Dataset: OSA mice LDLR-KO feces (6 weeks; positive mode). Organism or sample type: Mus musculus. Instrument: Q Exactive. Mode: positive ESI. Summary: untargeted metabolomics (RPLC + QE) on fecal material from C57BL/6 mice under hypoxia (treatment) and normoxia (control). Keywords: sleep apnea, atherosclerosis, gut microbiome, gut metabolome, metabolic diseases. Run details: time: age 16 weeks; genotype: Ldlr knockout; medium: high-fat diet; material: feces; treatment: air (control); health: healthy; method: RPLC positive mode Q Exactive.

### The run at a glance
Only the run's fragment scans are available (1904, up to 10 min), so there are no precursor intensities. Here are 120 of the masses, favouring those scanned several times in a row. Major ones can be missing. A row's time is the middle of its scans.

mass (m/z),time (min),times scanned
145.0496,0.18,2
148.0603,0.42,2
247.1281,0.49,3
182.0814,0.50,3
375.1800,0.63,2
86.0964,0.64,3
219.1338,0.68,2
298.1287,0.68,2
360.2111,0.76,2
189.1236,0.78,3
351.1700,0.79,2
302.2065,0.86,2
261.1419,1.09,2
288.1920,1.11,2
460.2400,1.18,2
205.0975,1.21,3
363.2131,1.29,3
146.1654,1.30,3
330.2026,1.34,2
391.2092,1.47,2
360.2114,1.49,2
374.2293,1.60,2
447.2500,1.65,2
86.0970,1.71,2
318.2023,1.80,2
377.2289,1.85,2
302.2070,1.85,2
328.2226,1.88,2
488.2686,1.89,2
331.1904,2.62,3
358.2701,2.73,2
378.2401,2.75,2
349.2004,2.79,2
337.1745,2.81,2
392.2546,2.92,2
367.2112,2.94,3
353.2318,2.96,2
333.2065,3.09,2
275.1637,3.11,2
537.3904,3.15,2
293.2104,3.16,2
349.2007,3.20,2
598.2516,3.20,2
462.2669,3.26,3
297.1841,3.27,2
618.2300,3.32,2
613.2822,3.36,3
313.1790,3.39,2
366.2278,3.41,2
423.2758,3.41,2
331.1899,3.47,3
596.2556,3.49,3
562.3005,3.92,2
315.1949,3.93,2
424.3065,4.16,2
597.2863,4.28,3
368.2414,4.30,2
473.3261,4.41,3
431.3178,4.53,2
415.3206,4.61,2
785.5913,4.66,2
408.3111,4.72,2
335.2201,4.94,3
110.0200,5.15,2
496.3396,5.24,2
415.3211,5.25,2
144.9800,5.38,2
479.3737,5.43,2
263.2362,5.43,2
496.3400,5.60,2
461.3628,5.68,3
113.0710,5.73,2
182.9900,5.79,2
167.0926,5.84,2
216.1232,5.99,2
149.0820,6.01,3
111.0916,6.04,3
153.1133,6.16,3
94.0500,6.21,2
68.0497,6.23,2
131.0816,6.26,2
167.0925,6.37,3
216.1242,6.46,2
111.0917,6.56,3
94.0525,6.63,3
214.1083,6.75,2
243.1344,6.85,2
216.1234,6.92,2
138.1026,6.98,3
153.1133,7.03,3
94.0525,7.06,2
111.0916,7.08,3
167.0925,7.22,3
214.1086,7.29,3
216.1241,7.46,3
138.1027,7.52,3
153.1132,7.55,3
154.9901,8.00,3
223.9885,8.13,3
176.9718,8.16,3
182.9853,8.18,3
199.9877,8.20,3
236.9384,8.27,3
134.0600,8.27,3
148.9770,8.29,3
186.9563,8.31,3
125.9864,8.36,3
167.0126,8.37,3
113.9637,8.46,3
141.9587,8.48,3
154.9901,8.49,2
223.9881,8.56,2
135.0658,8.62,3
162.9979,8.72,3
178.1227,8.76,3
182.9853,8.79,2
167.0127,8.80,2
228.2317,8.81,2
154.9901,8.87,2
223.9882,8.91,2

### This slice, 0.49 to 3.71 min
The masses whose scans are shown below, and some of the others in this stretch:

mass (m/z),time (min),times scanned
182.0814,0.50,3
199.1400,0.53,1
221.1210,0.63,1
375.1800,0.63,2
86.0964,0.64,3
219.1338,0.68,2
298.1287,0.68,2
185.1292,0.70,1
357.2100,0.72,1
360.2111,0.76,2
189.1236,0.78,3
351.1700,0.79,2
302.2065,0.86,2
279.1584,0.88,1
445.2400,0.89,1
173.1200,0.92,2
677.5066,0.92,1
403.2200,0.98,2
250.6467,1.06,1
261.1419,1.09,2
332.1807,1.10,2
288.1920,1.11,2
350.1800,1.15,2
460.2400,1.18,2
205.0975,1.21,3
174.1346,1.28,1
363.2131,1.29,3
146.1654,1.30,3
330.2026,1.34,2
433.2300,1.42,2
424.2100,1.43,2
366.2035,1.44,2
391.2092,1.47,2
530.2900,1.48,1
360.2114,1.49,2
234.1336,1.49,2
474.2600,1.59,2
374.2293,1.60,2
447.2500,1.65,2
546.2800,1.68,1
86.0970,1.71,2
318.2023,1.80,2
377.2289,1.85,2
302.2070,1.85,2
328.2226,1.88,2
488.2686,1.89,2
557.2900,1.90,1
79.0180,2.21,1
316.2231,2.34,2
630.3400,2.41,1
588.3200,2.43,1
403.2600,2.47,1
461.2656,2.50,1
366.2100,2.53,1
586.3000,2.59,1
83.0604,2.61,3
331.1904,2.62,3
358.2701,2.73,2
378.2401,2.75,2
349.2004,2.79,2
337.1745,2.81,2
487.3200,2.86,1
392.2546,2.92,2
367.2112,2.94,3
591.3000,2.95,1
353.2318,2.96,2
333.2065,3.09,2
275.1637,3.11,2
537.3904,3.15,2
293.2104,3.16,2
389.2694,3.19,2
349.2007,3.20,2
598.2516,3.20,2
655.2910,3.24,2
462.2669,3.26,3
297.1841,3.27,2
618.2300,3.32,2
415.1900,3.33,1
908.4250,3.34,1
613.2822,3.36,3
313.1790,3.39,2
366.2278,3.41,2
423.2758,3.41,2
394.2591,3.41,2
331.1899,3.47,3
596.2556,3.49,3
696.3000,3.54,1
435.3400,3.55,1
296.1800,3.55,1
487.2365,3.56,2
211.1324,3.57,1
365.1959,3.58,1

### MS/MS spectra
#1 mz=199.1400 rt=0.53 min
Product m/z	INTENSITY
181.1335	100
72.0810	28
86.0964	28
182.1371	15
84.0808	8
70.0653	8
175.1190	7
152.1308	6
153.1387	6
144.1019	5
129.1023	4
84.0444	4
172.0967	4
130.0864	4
Low-mass fragments fit 86.0964 C5H12N+, 72.0810 C4H10N+.

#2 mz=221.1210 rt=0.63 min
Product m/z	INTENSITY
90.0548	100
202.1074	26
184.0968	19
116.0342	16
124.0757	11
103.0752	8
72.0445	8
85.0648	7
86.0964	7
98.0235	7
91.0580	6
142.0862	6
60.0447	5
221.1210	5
Likely pantothenic acid, CC(C)(CO)C(O)C(=O)NCCC(=O)O (C9H17NO5, [M+H]+). What was isolated is the M+1 isotope of that ion. Confidence 0.77.

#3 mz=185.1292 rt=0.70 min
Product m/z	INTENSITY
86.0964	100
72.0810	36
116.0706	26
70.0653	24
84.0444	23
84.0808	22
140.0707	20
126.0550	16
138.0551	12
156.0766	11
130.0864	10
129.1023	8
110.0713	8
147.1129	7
C9H17N2O2+; most likely C9H16N2O2 as [M+H]+. No structure assigned. Confidence 0.82.
Peak assignments: 70.0653 = C4H8N+; 72.0810 = C4H10N+; 84.0444 = C4H6NO+; 84.0808 = C5H10N+; 86.0964 = C5H12N+ loss of C4H5NO2; 116.0706 = C5H10NO2+ loss of C4H7N; 126.0550 = C6H8NO2+ loss of C3H9N; 129.1023 = C6H13N2O+ loss of C3H4O; 130.0864 = C6H12NO2+ loss of C3H5N; 140.0707 = C7H10NO2+ loss of C2H7N; 147.1129 = C6H15N2O2+ loss of C3H2

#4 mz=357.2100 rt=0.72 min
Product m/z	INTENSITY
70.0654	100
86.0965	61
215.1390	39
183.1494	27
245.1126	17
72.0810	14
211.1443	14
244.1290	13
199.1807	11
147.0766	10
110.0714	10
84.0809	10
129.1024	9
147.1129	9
Ion formula probably C16H29N4O5+. Confidence 0.76.
Peak assignments: 70.0654 = C4H8N+; 72.0810 = C4H10N+; 84.0809 = C5H10N+; 86.0965 = C5H12N+; 110.0714 = C5H8N3+; 129.1024 = C6H13N2O+; 147.0766 = C5H11N2O3+; 147.1129 = C6H15N2O2+; 183.1494 = C10H19N2O+; 199.1807 = C11H23N2O+; 211.1443 = C11H19N2O2+; 215.1390 = C10H19N2O3+; 244.1290 = C10H18N3O4+; 245.1126 = C10H17N2O5+

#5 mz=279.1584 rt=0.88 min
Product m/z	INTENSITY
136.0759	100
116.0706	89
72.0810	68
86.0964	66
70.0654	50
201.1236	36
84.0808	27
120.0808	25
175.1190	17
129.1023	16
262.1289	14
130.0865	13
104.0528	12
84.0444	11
Low-mass fragments fit 120.0808 C8H10N+, 116.0706 C5H10NO2+, 86.0964 C5H12N+, 84.0808 C5H10N+, 84.0444 C4H6NO+, 72.0810 C4H10N+, 70.0654 C4H8N+.

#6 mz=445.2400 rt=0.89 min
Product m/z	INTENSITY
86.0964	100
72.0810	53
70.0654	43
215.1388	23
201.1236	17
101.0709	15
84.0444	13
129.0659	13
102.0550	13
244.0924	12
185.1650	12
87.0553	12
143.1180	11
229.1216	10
Low-mass fragments fit 102.0550 C4H8NO2+, 101.0709 C4H9N2O+, 87.0553 C3H7N2O+, 86.0964 C5H12N+, 84.0444 C4H6NO+, 72.0810 C4H10N+, 70.0654 C4H8N+.

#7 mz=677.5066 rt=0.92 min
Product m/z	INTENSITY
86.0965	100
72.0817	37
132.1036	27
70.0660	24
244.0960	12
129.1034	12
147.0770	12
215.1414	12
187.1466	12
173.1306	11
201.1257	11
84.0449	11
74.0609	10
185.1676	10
Low-mass fragments fit 129.1034 C6H13N2O+, 86.0965 C5H12N+, 84.0449 C4H6NO+, 74.0609 C3H8NO+, 72.0817 C4H10N+, 70.0660 C4H8N+.

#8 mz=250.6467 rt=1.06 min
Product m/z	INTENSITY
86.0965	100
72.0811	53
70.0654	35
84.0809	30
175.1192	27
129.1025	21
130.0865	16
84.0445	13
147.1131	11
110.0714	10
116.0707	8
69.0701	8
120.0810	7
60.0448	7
Unassigned.

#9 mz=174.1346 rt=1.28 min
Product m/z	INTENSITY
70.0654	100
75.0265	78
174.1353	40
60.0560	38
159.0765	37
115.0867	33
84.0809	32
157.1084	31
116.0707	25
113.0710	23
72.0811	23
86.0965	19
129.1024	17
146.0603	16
Ion formula probably C6H16N5O+. Confidence 0.56.
Peak assignments: 70.0654 = C4H8N+; 72.0811 = C4H10N+; 113.0710 = C5H9N2O+ loss of CH7N3; 115.0867 = C5H11N2O+ loss of CH5N3; 157.1084 = C6H13N4O+ loss of NH3; 174.1353 = C6H16N5O+ precursor
Candidates for C6H15N5O [M+H]+, with the chance of each: 2-amino-5-carbamimidamidopentanimidic acid, N=C(N)NCCCC(N)C(N)=O 0.28; not listed 0.72

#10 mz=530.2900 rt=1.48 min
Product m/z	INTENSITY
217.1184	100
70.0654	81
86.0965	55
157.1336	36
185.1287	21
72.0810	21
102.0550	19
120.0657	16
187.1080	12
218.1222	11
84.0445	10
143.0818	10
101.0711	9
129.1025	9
Low-mass fragments fit 120.0657 C4H10NO3+, 102.0550 C4H8NO2+, 101.0711 C4H9N2O+, 86.0965 C5H12N+, 84.0445 C4H6NO+, 72.0810 C4H10N+, 70.0654 C4H8N+.

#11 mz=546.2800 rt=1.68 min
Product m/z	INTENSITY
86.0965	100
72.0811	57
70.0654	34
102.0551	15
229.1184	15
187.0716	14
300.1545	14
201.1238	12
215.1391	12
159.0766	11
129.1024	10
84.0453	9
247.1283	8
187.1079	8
C23H40N5O10+; most likely C23H39N5O10 as [M+H]+. No structure assigned. Confidence 0.89. Likely class: Carboxylic acids and derivatives.
Peak assignments: 70.0654 = C4H8N+; 72.0811 = C4H10N+; 84.0453 = C4H6NO+; 86.0965 = C5H12N+; 102.0551 = C4H8NO2+; 129.1024 = C6H13N2O+; 159.0766 = C6H11N2O3+; 187.0716 = C7H11N2O4+; 187.1079 = C8H15N2O3+; 201.1238 = C9H17N2O3+; 215.1391 = C10H19N2O3+; 229.1184 = C10H17N2O4+; 247.1283 = C10H19N2O5+; 300.1545 = C13H22N3O5+
Candidates for C23H39N5O10 [M+H]+, with the chance of each: CCC(C)C(NC(=O)C(CCC(=O)O)NC(=O)CN)C(=O)NC(C(=O)NC(CCC(=O)O)C(=O)O)C(C)C (in silico) 0.13; not listed 0.87

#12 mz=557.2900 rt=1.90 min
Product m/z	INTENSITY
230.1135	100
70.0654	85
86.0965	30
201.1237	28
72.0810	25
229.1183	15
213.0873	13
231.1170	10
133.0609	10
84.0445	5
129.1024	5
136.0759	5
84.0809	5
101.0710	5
Low-mass fragments fit 86.0965 C5H12N+, 84.0445 C4H6NO+, 72.0810 C4H10N+, 70.0654 C4H8N+.

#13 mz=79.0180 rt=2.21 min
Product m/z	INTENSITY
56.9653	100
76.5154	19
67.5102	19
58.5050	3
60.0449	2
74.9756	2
Composition C5H3O+; not identified further. Possibly formed in the source. Some main peaks are unassigned, so the spectrum may be mixed.

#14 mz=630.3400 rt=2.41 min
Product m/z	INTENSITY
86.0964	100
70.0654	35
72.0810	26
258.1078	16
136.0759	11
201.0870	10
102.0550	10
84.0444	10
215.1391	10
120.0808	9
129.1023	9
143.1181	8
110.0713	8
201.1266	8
Low-mass fragments fit 120.0808 C8H10N+, 102.0550 C4H8NO2+, 86.0964 C5H12N+, 84.0444 C4H6NO+, 72.0810 C4H10N+, 70.0654 C4H8N+.

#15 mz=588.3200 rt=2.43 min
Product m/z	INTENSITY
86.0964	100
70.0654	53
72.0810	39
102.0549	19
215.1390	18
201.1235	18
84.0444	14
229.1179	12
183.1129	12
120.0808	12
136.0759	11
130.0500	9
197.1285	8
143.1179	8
Low-mass fragments fit 130.0500 C5H8NO3+, 120.0808 C8H10N+, 102.0549 C4H8NO2+, 86.0964 C5H12N+, 84.0444 C4H6NO+, 72.0810 C4H10N+, 70.0654 C4H8N+.

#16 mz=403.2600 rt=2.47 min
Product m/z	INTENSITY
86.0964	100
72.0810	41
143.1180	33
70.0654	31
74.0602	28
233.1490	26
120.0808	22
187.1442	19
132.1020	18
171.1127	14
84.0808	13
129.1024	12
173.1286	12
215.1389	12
Ranked ion formulas (unconfirmed): C23H35N2O4+, score 0.16. Low-mass fragments fit 120.0808 C8H10N+, 86.0964 C5H12N+, 84.0808 C5H10N+, 74.0602 C3H8NO+, 72.0810 C4H10N+, 70.0654 C4H8N+.

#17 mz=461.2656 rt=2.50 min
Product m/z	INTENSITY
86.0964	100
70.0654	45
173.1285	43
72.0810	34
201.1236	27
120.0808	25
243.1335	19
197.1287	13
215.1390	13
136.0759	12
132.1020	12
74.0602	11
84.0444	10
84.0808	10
Ranked ion formulas (unconfirmed): C25H37N2O6+, score 0.08. Low-mass fragments fit 120.0808 C8H10N+, 86.0964 C5H12N+, 84.0808 C5H10N+, 84.0444 C4H6NO+, 74.0602 C3H8NO+, 72.0810 C4H10N+, 70.0654 C4H8N+.

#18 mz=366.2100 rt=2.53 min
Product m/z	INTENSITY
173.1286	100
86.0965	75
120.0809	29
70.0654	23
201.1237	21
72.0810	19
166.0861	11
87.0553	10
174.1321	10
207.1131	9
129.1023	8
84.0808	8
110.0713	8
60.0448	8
Low-mass fragments fit 120.0809 C8H10N+, 87.0553 C3H7N2O+, 86.0965 C5H12N+, 84.0808 C5H10N+, 72.0810 C4H10N+, 70.0654 C4H8N+, 60.0448 C2H6NO+.

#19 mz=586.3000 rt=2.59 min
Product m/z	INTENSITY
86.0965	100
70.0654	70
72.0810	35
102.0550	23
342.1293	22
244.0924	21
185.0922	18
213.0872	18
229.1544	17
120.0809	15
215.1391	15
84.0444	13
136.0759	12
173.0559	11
Low-mass fragments fit 120.0809 C8H10N+, 102.0550 C4H8NO2+, 86.0965 C5H12N+, 84.0444 C4H6NO+, 72.0810 C4H10N+, 70.0654 C4H8N+.

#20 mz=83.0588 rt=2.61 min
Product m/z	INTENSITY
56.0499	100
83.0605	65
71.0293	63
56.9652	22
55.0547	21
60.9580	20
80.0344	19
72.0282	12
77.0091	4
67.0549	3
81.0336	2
No confident match or formula.

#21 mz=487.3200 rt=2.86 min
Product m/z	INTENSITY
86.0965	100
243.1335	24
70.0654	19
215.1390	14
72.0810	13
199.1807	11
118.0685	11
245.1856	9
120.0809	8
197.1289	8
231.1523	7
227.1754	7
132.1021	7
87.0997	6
Ranked ion formulas (unconfirmed): C25H47N2O5S+, score 0.20. Low-mass fragments fit 120.0809 C8H10N+, 86.0965 C5H12N+, 72.0810 C4H10N+, 70.0654 C4H8N+.

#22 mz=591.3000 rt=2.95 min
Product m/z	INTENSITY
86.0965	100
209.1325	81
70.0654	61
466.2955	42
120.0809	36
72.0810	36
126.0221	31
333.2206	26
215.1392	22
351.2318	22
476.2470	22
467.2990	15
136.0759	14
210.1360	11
Low-mass fragments fit 120.0809 C8H10N+, 86.0965 C5H12N+, 72.0810 C4H10N+, 70.0654 C4H8N+.

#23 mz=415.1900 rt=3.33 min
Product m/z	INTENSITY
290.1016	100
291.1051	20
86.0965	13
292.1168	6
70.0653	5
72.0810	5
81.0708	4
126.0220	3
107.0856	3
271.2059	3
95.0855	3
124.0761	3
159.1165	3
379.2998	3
Low-mass fragments fit 86.0965 C5H12N+, 72.0810 C4H10N+, 70.0653 C4H8N+.

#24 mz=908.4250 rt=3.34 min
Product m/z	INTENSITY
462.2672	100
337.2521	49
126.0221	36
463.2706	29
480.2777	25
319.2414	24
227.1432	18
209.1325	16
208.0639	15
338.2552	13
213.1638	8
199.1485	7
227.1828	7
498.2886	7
Unknown.

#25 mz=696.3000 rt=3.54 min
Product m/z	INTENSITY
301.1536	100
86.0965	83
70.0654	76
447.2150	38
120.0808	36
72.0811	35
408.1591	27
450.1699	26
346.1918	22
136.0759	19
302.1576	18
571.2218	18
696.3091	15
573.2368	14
C35H46N5O8S+; most likely C35H45N5O8S as [M+H]+. No structure assigned. Confidence 0.70. Likely class: Tetrapyrroles and derivatives. This scan alone may not settle the call.
Peak assignments: 70.0654 = C4H8N+; 72.0811 = C4H10N+; 86.0965 = C5H12N+; 120.0808 = C8H10N+; 136.0759 = C8H10NO+; 696.3091 = C35H46N5O8S+ precursor

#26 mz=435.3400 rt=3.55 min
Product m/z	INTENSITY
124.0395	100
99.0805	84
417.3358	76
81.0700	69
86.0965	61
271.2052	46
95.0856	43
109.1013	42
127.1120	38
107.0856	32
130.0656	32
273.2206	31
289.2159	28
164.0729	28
Low-mass fragments fit 130.0656 C9H8N+, 109.1013 C8H13+, 107.0856 C8H11+, 95.0856 C7H11+, 86.0965 C5H12N+, 81.0700 C6H9+.

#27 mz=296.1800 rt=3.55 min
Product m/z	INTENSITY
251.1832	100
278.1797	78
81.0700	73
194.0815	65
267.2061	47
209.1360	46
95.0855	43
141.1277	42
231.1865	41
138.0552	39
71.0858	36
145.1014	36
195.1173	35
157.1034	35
Low-mass fragments fit 145.1014 C11H13+, 95.0855 C7H11+, 81.0700 C6H9+, 71.0858 C5H11+.

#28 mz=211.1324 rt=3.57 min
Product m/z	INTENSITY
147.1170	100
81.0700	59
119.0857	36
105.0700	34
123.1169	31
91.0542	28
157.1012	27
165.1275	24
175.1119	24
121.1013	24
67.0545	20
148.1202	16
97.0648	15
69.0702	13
Tentatively the lipid FA 12:2;O2 (C12H20O4, [M+H-H2O]+). Confidence 0.51.
Peak assignments: 67.0545 = C5H7+; 69.0702 = C5H9+; 81.0700 = C6H9+; 91.0542 = C7H7+; 97.0648 = C6H9O+; 105.0700 = C8H9+; 119.0857 = C9H11+ loss of C3H8O3; 121.1013 = C9H13+ loss of C3H6O3; 123.1169 = C9H15+ loss of C3H4O3; 147.1170 = C11H15+ loss of CH2O2 + H2O; 157.1012 = C12H13+ loss of 3 H2O; 165.1275 = C11H17O+ loss of CH2O2; 175.1119 = C12H15O+ loss of 2 H2O

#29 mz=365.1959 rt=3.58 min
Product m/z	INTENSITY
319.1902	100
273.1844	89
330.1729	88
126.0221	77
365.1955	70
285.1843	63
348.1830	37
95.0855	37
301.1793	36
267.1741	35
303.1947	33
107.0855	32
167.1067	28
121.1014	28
Losses from the precursor: CH2O2 to 319.1902, CH2O2 + H2O to 301.1793. Low-mass fragments fit 121.1014 C9H13+, 107.0855 C8H11+, 95.0855 C7H11+.

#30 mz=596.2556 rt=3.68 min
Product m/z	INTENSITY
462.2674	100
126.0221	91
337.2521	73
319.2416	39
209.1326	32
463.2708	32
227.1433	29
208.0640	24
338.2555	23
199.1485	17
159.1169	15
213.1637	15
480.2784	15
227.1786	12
[M+H]+ of C26H45NO10S2; a weak lead is 3-Sulfocholyltaurine, CC(CCC(=O)NCCS(=O)(=O)O)C1CCC2C3C(O)CC4CC(OS(=O)(=O)O)CCC4(C)C3CC(O)C12C or something close to it. Confidence 0.52. Likely class: Steroids and steroid derivatives.
Peak assignments: 126.0221 = C2H8NO3S+; 159.1169 = C12H15+; 199.1485 = C15H19+; 208.0640 = C7H14NO4S+; 209.1326 = C16H17+; 213.1637 = C16H21+; 227.1433 = C16H19O+; 227.1786 = C17H23+; 319.2416 = C24H31+; 337.2521 = C24H33O+
Candidates for C26H45NO10S2 [M+H]+, with the chance of each: 3-Sulfocholyltaurine, CC(CCC(=O)NCCS(=O)(=O)O)C1CCC2C3C(O)CC4CC(OS(=O)(=O)O)CCC4(C)C3CC(O)C12C 0.40; CC(CCC(=O)NCCS(=O)(=O)O)C1CCC2C3C(OS(=O)(=O)O)CC4CC(O)CCC4(C)C3CC(O)C12C 0.13; CC(CCC(=O)NCCS(=O)(=O)O)C1CCC2C3C(OS(=O)(=O)O)C(O)C4CC(O)CCC4(C)C3CCC12C 0.06; not listed 0.41

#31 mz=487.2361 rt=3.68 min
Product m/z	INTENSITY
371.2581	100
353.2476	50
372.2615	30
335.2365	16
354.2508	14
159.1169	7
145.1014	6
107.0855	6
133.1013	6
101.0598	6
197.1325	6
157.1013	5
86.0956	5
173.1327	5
Composition C24H39O8S+; not identified further. This scan alone may not settle the call.

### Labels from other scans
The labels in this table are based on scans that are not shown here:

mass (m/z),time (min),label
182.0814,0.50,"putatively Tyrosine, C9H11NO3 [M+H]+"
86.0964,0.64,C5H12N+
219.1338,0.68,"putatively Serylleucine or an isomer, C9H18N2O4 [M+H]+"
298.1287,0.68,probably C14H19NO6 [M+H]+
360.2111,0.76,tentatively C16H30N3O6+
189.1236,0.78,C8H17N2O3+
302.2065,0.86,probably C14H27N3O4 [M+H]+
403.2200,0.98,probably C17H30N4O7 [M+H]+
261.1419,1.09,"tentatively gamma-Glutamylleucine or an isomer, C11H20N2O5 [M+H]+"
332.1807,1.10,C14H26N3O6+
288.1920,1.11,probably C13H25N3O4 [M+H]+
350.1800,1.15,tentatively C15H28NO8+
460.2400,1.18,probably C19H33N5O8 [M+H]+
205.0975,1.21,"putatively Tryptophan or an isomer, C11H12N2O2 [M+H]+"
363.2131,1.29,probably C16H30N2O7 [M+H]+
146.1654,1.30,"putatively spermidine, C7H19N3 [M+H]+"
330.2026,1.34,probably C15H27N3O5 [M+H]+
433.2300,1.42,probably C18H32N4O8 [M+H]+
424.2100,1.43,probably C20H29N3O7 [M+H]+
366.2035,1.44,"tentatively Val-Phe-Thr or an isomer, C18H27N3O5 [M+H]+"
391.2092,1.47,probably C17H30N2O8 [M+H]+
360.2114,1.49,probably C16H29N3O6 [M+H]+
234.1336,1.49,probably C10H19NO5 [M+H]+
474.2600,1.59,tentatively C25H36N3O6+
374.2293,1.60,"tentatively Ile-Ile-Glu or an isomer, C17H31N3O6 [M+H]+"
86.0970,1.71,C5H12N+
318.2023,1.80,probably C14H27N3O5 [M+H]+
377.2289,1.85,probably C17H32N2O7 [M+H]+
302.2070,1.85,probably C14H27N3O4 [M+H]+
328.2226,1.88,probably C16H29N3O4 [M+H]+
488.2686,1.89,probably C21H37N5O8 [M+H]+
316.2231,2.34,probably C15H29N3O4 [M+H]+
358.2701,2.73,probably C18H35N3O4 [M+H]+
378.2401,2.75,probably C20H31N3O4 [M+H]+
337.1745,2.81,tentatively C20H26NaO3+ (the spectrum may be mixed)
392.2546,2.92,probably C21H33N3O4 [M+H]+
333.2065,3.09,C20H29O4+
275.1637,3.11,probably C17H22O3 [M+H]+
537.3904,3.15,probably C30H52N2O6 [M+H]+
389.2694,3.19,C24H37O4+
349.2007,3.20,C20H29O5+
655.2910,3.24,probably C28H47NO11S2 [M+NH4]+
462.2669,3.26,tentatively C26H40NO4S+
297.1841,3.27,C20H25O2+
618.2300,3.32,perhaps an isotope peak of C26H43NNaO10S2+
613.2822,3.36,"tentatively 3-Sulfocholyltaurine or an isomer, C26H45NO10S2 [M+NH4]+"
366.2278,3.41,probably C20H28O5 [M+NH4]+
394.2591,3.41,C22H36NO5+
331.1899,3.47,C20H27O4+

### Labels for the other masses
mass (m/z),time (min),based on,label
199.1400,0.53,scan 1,no label
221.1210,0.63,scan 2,perhaps an isotope peak of C9H18NO5+
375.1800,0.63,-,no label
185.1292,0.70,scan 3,probably C9H16N2O2 [M+H]+
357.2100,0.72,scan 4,tentatively C16H29N4O5+
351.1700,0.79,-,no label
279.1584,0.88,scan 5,no label
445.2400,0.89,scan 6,no label
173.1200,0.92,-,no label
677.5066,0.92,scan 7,no label
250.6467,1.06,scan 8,no label
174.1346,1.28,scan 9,tentatively C6H16N5O+
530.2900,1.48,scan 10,no label
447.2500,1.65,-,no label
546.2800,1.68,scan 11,probably C23H39N5O10 [M+H]+
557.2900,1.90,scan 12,no label
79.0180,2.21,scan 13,probably C5H3O+ (the spectrum may be mixed)
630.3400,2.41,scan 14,no label
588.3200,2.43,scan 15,no label
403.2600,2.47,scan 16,no label
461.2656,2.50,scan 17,no label
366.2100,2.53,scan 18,no label
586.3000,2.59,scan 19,no label
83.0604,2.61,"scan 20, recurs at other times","no label (perhaps background, or a peak's tail)"
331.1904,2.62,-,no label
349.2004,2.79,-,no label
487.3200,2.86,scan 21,no label
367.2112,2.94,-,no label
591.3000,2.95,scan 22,no label
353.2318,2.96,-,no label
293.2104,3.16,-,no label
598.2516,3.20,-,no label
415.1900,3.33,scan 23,no label
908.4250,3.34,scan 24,no label
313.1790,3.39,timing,probably [M+H-2H2O]+ of the molecule that gives 366.2278 (C20H28O5)
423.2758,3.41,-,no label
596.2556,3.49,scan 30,"tentatively 3-Sulfocholyltaurine or an isomer, C26H45NO10S2 [M+H]+"
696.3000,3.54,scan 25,probably C35H45N5O8S [M+H]+
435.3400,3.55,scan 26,no label
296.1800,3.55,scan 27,no label
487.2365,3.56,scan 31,probably C24H39O8S+
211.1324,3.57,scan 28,"tentatively FA 12:2;O2, C12H20O4 [M+H-H2O]+"
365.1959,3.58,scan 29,no label

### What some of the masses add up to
- At 3.41 min, 2 masses probably come from one molecule, C20H28O5: 366.2278 [M+NH4]+ and 313.1790 [M+H-2H2O]+.